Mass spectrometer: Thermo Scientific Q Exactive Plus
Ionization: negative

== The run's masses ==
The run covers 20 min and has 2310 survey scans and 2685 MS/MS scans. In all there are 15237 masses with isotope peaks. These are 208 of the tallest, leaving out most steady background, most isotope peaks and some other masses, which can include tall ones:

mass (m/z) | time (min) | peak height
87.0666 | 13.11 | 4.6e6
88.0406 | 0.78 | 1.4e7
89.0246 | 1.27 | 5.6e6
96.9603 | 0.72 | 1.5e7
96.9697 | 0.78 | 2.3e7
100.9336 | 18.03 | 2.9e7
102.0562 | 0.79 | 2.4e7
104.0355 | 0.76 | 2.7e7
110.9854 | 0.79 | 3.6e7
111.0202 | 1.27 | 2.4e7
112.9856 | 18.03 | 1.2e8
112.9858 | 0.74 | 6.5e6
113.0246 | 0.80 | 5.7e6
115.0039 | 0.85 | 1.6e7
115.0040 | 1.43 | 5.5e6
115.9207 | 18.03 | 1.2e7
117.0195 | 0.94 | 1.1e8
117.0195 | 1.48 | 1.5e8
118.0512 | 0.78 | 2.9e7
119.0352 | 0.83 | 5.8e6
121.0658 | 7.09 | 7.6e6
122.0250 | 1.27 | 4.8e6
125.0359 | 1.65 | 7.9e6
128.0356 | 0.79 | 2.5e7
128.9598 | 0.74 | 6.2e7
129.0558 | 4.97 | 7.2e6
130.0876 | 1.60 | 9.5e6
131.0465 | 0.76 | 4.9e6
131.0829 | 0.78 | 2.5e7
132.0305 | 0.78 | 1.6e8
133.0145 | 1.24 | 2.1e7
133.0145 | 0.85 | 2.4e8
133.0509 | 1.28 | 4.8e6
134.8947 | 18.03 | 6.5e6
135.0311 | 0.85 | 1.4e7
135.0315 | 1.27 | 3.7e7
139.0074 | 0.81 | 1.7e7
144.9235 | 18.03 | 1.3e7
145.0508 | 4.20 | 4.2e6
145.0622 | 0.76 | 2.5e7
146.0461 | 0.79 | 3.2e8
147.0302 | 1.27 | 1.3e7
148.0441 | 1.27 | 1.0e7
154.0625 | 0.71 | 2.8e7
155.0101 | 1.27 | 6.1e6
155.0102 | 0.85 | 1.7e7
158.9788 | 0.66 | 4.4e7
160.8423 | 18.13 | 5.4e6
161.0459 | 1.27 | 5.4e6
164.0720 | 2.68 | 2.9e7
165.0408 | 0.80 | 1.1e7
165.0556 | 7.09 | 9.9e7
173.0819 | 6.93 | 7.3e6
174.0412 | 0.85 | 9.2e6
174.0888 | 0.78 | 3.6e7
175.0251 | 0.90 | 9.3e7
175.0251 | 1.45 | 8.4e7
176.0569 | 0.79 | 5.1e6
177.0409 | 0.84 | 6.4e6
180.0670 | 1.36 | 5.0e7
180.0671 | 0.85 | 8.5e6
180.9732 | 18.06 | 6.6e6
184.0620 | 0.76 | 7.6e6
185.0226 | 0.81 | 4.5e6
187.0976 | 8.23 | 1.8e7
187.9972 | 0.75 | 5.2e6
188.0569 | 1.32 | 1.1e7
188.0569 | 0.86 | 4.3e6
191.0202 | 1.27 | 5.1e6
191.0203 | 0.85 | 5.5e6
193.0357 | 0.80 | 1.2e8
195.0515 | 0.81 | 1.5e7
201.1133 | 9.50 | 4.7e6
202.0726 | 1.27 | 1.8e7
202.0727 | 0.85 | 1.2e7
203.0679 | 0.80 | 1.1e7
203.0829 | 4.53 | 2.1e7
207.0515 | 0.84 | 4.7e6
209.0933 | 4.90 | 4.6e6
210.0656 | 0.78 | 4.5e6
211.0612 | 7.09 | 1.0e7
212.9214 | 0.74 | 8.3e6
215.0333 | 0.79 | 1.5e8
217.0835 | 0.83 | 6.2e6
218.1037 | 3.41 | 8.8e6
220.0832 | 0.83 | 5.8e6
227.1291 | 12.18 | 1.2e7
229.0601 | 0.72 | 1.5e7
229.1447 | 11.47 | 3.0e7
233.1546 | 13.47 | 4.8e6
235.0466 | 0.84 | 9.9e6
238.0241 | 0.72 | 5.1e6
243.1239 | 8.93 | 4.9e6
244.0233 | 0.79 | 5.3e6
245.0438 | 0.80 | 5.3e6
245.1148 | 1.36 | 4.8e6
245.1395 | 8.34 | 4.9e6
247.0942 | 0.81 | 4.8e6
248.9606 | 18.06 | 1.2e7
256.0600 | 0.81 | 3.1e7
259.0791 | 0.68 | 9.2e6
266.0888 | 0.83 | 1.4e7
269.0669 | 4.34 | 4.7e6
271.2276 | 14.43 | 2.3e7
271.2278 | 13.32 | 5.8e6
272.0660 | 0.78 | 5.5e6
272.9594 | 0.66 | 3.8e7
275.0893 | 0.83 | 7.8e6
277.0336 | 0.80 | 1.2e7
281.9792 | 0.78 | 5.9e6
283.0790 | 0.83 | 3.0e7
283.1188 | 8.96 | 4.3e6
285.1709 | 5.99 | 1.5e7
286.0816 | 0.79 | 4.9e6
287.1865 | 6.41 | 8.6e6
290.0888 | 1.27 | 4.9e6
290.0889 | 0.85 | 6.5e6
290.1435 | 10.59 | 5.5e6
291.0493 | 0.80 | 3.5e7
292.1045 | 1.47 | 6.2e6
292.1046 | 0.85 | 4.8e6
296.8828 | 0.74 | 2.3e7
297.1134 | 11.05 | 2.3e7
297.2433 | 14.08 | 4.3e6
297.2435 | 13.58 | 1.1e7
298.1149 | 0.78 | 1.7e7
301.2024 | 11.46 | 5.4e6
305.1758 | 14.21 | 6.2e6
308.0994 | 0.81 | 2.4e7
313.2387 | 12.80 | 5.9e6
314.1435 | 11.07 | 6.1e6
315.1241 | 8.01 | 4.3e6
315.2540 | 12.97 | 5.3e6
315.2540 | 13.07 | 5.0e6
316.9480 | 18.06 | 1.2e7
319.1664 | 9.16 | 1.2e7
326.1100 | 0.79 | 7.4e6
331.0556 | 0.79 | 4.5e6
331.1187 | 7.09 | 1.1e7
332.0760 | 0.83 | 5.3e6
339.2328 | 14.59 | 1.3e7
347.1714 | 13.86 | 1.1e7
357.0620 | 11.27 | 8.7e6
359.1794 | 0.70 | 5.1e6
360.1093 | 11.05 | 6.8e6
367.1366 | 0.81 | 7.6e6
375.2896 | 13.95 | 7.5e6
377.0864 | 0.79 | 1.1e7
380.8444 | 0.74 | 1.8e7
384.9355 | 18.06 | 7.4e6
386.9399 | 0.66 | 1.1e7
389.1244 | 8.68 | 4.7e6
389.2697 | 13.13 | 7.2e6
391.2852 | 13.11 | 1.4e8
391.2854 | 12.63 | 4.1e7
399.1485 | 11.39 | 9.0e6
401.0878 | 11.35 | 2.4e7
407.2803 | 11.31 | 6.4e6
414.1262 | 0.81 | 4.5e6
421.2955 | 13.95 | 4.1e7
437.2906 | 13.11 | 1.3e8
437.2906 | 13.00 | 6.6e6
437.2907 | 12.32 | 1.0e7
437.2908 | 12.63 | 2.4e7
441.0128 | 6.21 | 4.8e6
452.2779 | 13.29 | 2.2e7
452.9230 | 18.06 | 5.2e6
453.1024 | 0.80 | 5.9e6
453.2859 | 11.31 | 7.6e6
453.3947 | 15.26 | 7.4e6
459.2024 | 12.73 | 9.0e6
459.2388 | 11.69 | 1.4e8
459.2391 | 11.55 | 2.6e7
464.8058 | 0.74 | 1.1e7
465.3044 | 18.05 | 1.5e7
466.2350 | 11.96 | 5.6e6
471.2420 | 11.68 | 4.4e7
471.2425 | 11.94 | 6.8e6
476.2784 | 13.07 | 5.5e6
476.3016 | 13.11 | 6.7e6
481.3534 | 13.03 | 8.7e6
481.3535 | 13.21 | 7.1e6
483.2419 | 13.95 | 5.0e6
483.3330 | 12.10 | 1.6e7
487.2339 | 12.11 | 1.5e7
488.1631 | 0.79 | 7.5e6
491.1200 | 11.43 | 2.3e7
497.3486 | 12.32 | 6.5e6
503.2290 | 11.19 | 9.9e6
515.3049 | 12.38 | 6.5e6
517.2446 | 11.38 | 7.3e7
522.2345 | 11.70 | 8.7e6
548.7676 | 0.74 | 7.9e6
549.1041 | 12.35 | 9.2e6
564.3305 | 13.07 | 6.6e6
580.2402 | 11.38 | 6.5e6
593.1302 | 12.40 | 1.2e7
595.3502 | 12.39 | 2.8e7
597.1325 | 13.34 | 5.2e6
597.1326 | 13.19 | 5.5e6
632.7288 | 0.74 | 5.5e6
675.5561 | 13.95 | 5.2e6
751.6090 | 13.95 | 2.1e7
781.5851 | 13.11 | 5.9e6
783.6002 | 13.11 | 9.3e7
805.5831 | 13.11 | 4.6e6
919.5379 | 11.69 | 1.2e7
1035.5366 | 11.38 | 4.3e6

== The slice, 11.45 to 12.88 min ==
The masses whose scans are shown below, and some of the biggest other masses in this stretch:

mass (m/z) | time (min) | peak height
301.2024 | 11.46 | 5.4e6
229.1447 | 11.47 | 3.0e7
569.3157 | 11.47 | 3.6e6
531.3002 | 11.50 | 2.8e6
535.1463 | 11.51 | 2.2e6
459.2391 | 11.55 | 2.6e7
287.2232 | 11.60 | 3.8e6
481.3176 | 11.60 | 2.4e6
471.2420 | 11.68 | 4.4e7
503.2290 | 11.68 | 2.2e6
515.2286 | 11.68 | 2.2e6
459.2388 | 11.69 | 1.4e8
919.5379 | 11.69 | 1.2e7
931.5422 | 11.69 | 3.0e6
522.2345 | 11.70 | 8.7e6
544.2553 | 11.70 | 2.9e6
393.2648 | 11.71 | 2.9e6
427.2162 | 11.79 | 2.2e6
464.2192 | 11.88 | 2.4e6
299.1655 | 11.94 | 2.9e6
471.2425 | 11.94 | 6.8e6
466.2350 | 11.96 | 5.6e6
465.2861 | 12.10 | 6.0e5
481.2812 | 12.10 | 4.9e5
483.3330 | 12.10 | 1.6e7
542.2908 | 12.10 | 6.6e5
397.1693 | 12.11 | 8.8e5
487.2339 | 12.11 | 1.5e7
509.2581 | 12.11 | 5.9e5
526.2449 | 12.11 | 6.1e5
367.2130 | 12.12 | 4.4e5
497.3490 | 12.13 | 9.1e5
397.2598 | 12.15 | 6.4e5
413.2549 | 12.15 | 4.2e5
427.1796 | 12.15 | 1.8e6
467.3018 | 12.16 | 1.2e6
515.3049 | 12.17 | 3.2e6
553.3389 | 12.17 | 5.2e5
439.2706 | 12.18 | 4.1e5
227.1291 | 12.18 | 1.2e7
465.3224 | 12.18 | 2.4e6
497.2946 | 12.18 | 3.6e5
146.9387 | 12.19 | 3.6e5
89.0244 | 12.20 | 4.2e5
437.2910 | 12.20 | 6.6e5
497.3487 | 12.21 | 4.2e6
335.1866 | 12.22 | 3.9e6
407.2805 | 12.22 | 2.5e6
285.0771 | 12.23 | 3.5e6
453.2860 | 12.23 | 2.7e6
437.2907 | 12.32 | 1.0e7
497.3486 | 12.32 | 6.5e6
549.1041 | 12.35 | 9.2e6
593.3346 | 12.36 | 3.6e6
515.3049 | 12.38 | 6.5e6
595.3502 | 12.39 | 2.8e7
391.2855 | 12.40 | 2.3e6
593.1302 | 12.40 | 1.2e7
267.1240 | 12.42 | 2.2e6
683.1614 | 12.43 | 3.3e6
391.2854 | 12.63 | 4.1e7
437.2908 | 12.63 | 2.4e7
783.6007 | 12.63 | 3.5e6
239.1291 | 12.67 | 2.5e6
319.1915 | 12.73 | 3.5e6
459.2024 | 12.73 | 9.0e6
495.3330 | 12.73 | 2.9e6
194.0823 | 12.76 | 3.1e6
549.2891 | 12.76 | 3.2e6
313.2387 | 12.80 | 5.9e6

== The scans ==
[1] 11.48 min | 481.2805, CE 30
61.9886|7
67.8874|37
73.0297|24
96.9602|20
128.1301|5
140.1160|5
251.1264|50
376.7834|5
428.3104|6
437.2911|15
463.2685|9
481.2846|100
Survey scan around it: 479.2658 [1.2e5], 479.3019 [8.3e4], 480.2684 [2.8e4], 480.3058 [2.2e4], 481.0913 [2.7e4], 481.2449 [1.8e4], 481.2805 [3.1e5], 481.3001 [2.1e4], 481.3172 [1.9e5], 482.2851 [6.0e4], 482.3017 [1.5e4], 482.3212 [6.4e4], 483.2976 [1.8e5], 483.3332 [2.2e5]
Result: Mass differences fit H2O to 463.2685, CO2 to 437.2911.

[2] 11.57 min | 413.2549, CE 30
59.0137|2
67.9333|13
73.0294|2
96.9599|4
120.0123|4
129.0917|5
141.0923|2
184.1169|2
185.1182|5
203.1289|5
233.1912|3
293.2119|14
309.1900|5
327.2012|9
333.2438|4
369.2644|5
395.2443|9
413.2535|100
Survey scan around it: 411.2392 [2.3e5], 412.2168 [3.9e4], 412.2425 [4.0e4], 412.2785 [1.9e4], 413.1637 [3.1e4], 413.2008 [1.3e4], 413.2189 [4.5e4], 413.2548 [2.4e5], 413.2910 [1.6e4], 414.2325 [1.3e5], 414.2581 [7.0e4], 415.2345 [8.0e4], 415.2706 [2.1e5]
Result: Ion formula probably C22H37O7-. Estimated probability 0.81.
Peak formulas, by exact mass: 59.0137: C2H3O2-; 73.0294: C3H5O2-; 129.0917: C7H13O2-; 141.0923: C8H13O2-; 185.1182: C10H17O3-; 203.1289: C10H19O4-; 233.1912: C16H25O-; 293.2119: C18H29O3-; 333.2438: C21H33O3-; 369.2644: C21H37O5-; 395.2443: C22H35O6-; 413.2535: C22H37O7- (precursor)

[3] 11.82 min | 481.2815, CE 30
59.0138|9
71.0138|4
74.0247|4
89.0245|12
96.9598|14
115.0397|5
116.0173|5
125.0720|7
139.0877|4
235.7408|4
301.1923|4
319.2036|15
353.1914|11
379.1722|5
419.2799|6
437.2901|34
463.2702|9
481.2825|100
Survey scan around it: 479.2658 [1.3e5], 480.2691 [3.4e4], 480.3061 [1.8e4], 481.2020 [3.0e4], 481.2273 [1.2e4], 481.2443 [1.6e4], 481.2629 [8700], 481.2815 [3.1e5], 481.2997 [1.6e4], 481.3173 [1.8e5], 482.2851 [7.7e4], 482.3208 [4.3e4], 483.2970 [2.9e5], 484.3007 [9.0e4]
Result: Ion formula probably C26H41O8-. This ion alone may not settle the call.

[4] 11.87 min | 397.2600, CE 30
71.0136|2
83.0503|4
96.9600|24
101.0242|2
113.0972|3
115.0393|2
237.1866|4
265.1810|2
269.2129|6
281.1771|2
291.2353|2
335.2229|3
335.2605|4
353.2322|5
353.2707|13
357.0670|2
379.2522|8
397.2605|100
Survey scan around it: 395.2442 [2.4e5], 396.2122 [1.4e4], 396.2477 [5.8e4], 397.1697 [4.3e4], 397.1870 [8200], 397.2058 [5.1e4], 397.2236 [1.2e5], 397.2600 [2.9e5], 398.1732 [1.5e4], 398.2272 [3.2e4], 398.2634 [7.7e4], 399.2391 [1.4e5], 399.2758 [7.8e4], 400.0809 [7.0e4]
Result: Ion formula probably C22H37O6-. Estimated probability 0.90.
Peak formulas, by exact mass: 71.0136: C3H3O2-; 83.0503: C5H7O-; 101.0242: C4H5O3-; 113.0972: C7H13O-; 115.0393: C5H7O3-; 237.1866: C15H25O2-; 265.1810: C16H25O3-; 269.2129: C16H29O3-; 281.1771: C16H25O4-; 335.2229: C20H31O4-; 335.2605: C21H35O3-; 353.2322: C20H33O5-; 353.2707: C21H37O4-; 397.2605: C22H37O6- (precursor)
Ranked candidates for C22H38O6 [M-H]-: CCCCC(=O)C(O)C=CC1C(O)CC(O)C1CCCCCCCCC(=O)O (11%); CCCCCC(O)C=CC1OC(O)CC(O)C1CC=CCCCCCC(=O)O (9%); not listed (80%)

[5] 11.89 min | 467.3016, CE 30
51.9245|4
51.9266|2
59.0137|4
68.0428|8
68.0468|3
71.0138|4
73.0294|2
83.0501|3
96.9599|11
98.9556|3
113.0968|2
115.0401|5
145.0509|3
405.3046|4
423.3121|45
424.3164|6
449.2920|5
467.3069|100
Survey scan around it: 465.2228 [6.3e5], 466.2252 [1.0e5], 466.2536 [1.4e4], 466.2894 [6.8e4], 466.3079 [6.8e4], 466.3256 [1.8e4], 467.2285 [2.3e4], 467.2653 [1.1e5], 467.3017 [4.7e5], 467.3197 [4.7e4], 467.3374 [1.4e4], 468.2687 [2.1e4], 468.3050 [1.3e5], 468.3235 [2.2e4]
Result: Formula candidates: C26H43O7-, score 0.83. Top candidate: [M-H]- of C26H44O7. Assuming C26H43O7-: assigned product ions: 449.2920 C26H41O6-, 423.3121 C25H43O5-, 145.0509 C6H9O4-, 115.0401 C5H7O3-, 113.0968 C7H13O-, 83.0501 C5H7O-, 73.0294 C3H5O2-, 71.0138 C3H3O2-, 59.0137 C2H3O2-. Mass differences fit H2O to 449.2920, CO2 to 423.3121.

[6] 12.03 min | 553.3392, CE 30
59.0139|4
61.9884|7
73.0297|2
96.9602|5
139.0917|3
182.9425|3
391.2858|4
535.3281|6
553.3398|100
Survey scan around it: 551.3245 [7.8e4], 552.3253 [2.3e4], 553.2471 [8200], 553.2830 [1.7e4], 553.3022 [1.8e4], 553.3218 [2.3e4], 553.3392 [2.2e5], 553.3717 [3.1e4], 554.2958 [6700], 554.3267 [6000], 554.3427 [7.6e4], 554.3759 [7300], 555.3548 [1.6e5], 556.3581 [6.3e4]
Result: The ion is C30H49O9-. A better scan would help confirm this.

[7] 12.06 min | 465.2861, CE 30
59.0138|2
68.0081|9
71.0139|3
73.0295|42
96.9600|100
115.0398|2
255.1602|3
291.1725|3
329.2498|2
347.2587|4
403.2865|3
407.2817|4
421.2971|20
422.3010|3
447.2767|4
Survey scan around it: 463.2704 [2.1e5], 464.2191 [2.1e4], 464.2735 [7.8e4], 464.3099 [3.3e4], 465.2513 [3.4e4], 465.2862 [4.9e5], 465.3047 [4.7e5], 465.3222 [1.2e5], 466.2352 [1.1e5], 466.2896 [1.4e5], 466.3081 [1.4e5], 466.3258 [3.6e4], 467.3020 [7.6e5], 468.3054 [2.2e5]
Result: Ion formula probably C26H41O7-. This ion alone may not settle the call. The spectrum may be mixed.

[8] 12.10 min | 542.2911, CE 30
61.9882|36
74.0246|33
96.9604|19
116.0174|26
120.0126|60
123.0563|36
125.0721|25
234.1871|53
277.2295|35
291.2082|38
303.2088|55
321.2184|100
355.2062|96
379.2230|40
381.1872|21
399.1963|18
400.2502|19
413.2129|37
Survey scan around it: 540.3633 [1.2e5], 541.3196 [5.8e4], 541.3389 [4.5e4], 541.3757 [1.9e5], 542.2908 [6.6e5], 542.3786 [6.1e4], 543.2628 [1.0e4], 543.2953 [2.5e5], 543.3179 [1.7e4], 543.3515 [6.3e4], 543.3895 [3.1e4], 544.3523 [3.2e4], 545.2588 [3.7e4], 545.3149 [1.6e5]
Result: Formula candidates: C26H44N3O7S-, score 0.21.

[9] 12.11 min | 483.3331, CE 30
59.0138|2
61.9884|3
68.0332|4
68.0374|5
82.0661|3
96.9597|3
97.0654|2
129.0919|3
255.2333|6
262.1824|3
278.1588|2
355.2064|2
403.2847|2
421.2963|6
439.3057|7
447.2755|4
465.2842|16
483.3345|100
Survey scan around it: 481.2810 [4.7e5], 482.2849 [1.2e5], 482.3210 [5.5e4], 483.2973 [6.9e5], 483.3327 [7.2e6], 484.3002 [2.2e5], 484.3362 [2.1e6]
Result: Ion formula probably C27H47O7-. A better scan would help confirm this.

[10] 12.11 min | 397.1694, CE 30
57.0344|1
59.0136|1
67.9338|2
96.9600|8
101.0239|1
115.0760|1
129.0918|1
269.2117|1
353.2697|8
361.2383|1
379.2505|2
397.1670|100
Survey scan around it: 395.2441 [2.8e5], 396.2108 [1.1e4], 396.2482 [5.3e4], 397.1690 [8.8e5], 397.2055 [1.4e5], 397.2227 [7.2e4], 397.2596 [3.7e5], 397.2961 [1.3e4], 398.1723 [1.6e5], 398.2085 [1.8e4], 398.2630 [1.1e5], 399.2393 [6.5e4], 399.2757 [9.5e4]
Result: Ion formula probably C18H30NaO6S-. This ion alone may not settle the call.

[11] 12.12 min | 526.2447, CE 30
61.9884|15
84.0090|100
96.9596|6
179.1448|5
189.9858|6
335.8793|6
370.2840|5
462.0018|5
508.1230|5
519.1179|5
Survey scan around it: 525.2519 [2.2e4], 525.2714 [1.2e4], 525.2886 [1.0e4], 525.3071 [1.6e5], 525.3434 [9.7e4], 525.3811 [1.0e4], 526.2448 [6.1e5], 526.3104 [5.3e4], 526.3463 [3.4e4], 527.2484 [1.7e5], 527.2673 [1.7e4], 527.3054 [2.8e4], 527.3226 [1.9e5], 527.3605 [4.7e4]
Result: Formula candidates: C21H40N3O10S-, score 0.50.

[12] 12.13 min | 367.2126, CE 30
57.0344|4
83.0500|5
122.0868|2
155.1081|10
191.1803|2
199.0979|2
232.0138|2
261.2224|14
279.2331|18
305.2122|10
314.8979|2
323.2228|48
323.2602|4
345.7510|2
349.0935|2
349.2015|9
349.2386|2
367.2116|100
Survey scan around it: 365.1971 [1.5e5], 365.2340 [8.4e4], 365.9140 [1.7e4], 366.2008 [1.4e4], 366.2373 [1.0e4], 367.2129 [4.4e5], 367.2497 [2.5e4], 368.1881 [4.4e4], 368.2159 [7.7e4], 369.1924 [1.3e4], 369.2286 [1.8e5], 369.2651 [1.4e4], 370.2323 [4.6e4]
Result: C20H31O6-; most likely C20H32O6 as [M-H]-. No structure assigned. Estimated probability 0.98.
Peak formulas, by exact mass: 57.0344: C3H5O-; 83.0500: C5H7O-; 155.1081: C9H15O2-; 191.1803: C14H23-; 199.0979: C10H15O4-; 261.2224: C18H29O-; 279.2331: C18H31O2-; 305.2122: C19H29O3-; 323.2228: C19H31O4-; 349.2015: C20H29O5-; 367.2116: C20H31O6- (precursor)
Ranked candidates for C20H32O6 [M-H]-: CCCCC1C=CC(CCCCCCCC(=O)O)C(C(=O)O)C1C(=O)O (20%); 5,11-dimethylpentadeca-3,12-diene-1,6,15-tricarboxylic acid, CC(C=CCCC(=O)O)CCCCC(C(=O)O)C(C)C=CCCC(=O)O (9%); CC(=CCCC(=CCCC(C)CC(=O)O)C(=O)O)CCCC(C)C(=O)O (in silico) (3%); not listed (68%)

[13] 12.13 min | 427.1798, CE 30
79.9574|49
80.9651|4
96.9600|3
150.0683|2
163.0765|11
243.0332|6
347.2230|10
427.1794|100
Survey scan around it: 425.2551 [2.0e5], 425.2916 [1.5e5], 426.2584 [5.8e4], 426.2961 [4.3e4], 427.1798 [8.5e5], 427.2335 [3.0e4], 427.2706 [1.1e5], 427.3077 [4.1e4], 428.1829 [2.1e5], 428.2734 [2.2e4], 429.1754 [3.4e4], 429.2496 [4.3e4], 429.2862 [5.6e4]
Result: C21H31O7S-; most likely C21H32O7S as [M-H]-. No structure assigned. Estimated probability 0.98.
Peak formulas, by exact mass: 80.9651: HO3S-; 96.9600: HO4S-; 163.0765: C10H11O2-; 243.0332: C10H11O5S-; 347.2230: C21H31O4-; 427.1794: C21H31O7S- (precursor)
Ranked candidates for C21H32O7S [M-H]-: Cc1c(C)c2c(c(C)c1OS(=O)(=O)O)CCC(C)(CCCC(C)CCC(=O)O)O2 (in silico) (19%); not listed (81%)

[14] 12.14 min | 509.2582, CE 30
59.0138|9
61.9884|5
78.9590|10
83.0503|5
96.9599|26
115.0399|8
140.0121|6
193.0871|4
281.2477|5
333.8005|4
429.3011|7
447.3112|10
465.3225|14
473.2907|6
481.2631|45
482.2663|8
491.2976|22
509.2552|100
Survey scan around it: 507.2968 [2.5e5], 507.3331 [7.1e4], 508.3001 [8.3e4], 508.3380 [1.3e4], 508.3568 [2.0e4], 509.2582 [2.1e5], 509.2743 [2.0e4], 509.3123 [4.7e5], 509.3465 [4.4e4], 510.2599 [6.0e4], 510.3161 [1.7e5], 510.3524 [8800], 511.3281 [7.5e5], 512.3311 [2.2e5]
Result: Mass differences fit CO to 481.2631. The spectrum may be mixed.

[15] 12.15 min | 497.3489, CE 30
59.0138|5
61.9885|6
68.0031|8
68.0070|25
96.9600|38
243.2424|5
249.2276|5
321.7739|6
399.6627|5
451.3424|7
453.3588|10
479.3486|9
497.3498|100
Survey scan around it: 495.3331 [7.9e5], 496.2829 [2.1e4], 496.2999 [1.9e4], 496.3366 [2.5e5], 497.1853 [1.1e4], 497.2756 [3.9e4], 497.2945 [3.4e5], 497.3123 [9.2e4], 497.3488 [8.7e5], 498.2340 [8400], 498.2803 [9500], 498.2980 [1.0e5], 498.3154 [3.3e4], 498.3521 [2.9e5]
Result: Mass differences fit CO2 to 453.3588, CH2O2 to 451.3424.

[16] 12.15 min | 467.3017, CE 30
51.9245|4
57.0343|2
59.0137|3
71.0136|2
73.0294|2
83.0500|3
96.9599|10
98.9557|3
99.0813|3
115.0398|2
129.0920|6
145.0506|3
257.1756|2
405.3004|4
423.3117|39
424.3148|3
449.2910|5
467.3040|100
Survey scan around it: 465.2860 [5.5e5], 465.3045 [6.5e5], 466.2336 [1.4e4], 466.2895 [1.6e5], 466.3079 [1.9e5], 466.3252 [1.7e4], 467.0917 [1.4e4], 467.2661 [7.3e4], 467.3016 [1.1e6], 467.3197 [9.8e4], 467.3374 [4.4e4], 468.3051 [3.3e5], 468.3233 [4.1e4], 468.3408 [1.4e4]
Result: C26H43O7-; most likely C26H44O7 as [M-H]-. No structure assigned. Estimated probability 0.85.
Peak formulas, by exact mass: 57.0343: C3H5O-; 59.0137: C2H3O2-; 71.0136: C3H3O2-; 73.0294: C3H5O2-; 83.0500: C5H7O-; 99.0813: C6H11O-; 115.0398: C5H7O3-; 129.0920: C7H13O2-; 145.0506: C6H9O4-; 257.1756: C14H25O4-; 405.3004: C25H41O4-; 423.3117: C25H43O5-; 449.2910: C26H41O6-; 467.3040: C26H43O7- (precursor)

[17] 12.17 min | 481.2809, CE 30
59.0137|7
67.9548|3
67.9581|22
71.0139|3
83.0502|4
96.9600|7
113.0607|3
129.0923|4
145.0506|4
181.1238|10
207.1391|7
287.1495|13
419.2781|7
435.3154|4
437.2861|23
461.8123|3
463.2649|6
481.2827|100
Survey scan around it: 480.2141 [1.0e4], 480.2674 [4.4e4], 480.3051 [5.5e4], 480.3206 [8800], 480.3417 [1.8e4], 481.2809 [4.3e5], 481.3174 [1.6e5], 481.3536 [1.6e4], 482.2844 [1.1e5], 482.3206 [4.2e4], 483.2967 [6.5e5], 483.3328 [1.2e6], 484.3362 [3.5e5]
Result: The ion is C26H41O8-. This ion alone may not settle the call.

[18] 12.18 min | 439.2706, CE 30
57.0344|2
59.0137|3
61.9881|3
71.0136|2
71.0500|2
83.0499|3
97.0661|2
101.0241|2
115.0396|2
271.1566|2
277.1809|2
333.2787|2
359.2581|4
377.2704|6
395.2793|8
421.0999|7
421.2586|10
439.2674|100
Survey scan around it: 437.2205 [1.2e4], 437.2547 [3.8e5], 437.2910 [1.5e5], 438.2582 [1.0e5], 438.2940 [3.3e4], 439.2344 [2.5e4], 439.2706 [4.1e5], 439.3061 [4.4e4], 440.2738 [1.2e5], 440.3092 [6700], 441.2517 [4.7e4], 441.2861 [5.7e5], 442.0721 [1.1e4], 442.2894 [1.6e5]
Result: The ion is C24H39O7-. Estimated probability 0.99.
Peak formulas, by exact mass: 57.0344: C3H5O-; 59.0137: C2H3O2-; 71.0136: C3H3O2-; 71.0500: C4H7O-; 83.0499: C5H7O-; 97.0661: C6H9O-; 101.0241: C4H5O3-; 115.0396: C5H7O3-; 277.1809: C17H25O3-; 333.2787: C22H37O2-; 359.2581: C23H35O3-; 377.2704: C23H37O4-; 395.2793: C23H39O5-; 421.2586: C24H37O6-; 439.2674: C24H39O7- (precursor)

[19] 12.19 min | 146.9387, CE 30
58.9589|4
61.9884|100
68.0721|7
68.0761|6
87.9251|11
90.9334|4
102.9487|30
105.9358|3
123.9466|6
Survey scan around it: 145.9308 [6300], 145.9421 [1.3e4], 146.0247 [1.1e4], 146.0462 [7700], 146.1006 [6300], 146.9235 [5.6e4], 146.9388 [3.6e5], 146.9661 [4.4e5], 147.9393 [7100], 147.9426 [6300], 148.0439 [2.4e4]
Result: Likely inorganic or metal-containing ion. A better scan would help confirm this. Estimated probability 0.78. The spectrum may be mixed.

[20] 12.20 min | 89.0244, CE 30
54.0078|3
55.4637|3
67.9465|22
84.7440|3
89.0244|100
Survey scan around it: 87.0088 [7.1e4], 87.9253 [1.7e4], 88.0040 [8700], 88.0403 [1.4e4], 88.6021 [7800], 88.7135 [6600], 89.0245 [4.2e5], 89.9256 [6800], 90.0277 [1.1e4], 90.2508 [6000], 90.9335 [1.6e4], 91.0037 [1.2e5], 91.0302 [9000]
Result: The ion is C3H5O3-. A better scan would help confirm this.

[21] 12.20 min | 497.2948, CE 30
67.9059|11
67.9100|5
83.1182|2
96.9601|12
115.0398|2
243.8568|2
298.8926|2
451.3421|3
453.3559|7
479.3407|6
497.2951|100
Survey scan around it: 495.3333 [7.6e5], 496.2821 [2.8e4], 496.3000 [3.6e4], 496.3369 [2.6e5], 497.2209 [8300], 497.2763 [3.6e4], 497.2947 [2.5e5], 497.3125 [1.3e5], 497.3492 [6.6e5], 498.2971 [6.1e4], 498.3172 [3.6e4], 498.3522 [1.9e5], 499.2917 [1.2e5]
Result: Ion formula probably C27H45O6S-. A better scan would help confirm this. The spectrum may be mixed.

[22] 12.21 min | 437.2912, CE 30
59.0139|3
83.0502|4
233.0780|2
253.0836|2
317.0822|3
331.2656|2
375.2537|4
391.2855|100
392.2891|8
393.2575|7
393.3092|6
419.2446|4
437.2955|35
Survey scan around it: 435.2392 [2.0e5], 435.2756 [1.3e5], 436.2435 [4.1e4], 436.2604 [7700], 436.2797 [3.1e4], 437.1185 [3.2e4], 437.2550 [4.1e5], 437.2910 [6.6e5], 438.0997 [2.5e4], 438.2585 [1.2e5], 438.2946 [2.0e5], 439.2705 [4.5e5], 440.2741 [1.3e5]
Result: The ion is C25H41O6-. Estimated probability 0.93. Likely class: Steroids and steroid derivatives.
Peak formulas, by exact mass: 375.2537: C23H35O4-; 391.2855: C24H39O4-; 437.2955: C25H41O6- (precursor)

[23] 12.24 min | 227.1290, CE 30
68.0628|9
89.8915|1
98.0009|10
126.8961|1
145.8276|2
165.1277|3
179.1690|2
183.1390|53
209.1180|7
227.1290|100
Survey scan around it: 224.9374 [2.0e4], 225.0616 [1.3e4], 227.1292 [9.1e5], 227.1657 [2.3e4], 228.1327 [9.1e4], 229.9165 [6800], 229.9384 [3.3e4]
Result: The ion is C12H19O4-. Estimated probability 1.00. Likely class: Fatty Acyls.
Peak formulas, by exact mass: 98.0009: C4H2O3-•; 165.1277: C11H17O-; 183.1390: C11H19O2-; 209.1180: C12H17O3-; 227.1290: C12H19O4- (precursor)

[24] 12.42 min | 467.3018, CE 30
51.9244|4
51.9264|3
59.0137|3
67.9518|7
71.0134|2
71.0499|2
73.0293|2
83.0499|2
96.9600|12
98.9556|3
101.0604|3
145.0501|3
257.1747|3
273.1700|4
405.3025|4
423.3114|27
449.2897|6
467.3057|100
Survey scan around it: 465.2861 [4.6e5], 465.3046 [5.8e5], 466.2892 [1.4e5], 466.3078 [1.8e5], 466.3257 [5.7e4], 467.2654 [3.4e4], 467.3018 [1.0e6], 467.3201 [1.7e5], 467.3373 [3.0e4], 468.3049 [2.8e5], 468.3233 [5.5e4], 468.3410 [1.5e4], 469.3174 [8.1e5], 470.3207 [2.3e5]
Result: Mass differences fit H2O to 449.2897, CO2 to 423.3114.

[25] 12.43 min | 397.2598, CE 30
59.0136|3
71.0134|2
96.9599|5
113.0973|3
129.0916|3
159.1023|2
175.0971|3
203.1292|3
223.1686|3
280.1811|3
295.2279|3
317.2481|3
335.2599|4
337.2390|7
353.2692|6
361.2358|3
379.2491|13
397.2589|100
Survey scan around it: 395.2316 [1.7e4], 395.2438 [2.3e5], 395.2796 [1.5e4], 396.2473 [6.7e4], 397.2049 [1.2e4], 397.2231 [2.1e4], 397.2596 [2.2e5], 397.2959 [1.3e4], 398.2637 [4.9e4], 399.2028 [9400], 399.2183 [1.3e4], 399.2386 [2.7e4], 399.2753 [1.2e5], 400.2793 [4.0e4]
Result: The ion is C22H37O6-. Estimated probability 0.99.
Peak formulas, by exact mass: 59.0136: C2H3O2-; 71.0134: C3H3O2-; 113.0973: C7H13O-; 129.0916: C7H13O2-; 159.1023: C8H15O3-; 175.0971: C8H15O4-; 203.1292: C10H19O4-; 295.2279: C18H31O3-; 317.2481: C21H33O2-; 335.2599: C21H35O3-; 337.2390: C20H33O4-; 353.2692: C21H37O4-; 379.2491: C22H35O5-; 397.2589: C22H37O6- (precursor)

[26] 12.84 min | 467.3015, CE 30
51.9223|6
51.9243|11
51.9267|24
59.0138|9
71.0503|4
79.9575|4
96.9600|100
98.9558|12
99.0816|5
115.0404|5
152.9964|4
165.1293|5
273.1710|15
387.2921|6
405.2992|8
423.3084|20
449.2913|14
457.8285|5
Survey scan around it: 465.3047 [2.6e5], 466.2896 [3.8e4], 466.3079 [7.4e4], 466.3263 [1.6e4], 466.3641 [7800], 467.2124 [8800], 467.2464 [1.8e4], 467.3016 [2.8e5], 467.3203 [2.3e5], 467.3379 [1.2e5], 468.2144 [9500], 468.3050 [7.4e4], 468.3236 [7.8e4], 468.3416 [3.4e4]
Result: [M-H]- of C27H46O4S; a weak lead is cholesterol sulfate, CC(C)CCCC(C)C1CCC2C3CC=C4CC(OS(=O)(=O)O)CCC4(C)C3CCC12C or something close to it. The selected precursor is its M+2 isotope peak. Estimated probability 0.52. The spectrum may be mixed.

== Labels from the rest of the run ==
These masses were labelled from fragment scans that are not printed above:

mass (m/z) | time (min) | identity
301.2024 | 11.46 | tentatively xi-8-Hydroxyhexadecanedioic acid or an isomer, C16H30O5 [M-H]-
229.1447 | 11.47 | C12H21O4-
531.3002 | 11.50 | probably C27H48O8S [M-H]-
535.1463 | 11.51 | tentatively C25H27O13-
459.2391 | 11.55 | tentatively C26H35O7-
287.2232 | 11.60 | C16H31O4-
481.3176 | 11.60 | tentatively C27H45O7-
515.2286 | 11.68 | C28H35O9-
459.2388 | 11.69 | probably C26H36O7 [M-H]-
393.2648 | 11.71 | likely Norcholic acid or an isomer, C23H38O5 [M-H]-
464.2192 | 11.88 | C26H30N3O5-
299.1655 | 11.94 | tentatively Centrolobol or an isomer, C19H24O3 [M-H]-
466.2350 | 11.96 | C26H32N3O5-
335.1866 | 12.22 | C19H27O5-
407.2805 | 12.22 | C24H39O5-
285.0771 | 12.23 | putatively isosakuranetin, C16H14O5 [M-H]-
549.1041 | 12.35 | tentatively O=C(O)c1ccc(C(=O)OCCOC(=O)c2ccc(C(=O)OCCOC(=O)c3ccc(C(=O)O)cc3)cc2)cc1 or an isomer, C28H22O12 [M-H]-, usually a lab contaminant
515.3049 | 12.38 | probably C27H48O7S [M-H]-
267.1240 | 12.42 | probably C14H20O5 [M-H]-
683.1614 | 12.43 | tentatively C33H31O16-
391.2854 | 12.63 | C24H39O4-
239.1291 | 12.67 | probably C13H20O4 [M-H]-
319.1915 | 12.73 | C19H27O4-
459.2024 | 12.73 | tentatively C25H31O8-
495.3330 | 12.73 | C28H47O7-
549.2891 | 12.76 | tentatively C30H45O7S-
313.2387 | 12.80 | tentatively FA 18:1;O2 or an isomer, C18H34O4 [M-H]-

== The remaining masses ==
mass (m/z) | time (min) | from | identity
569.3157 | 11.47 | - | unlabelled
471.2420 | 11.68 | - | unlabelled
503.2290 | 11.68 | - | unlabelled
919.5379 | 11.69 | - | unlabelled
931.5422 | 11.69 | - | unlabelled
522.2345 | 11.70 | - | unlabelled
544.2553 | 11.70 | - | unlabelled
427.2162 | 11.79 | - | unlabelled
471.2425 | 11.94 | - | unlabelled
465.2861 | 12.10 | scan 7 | tentatively C26H41O7- (the spectrum may be mixed)
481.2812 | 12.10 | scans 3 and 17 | tentatively C26H41O8-
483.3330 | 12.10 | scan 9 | tentatively C27H47O7-
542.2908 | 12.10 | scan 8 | unlabelled
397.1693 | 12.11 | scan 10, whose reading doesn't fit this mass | unlabelled
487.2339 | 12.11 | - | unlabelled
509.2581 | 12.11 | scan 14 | unlabelled
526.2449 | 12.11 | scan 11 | unlabelled
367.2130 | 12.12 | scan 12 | probably C20H32O6 [M-H]-
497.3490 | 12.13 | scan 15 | unlabelled
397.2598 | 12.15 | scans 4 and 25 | tentatively C22H37O6-
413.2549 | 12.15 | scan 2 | tentatively C22H37O7-
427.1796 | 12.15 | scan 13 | probably C21H32O7S [M-H]-
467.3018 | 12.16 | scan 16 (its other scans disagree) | probably C26H44O7 [M-H]-
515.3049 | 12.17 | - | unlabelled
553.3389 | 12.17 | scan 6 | probably C30H49O9-
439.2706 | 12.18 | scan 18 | C24H39O7-
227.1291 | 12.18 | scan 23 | C12H19O4-
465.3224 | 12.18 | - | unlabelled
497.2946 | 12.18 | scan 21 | tentatively C27H45O6S- (the spectrum may be mixed)
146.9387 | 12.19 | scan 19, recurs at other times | probably an inorganic or metal-containing ion (perhaps background, or a peak's tail)
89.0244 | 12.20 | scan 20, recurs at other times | probably C3H5O3- (perhaps background, or a peak's tail)
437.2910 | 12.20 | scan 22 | C25H41O6-
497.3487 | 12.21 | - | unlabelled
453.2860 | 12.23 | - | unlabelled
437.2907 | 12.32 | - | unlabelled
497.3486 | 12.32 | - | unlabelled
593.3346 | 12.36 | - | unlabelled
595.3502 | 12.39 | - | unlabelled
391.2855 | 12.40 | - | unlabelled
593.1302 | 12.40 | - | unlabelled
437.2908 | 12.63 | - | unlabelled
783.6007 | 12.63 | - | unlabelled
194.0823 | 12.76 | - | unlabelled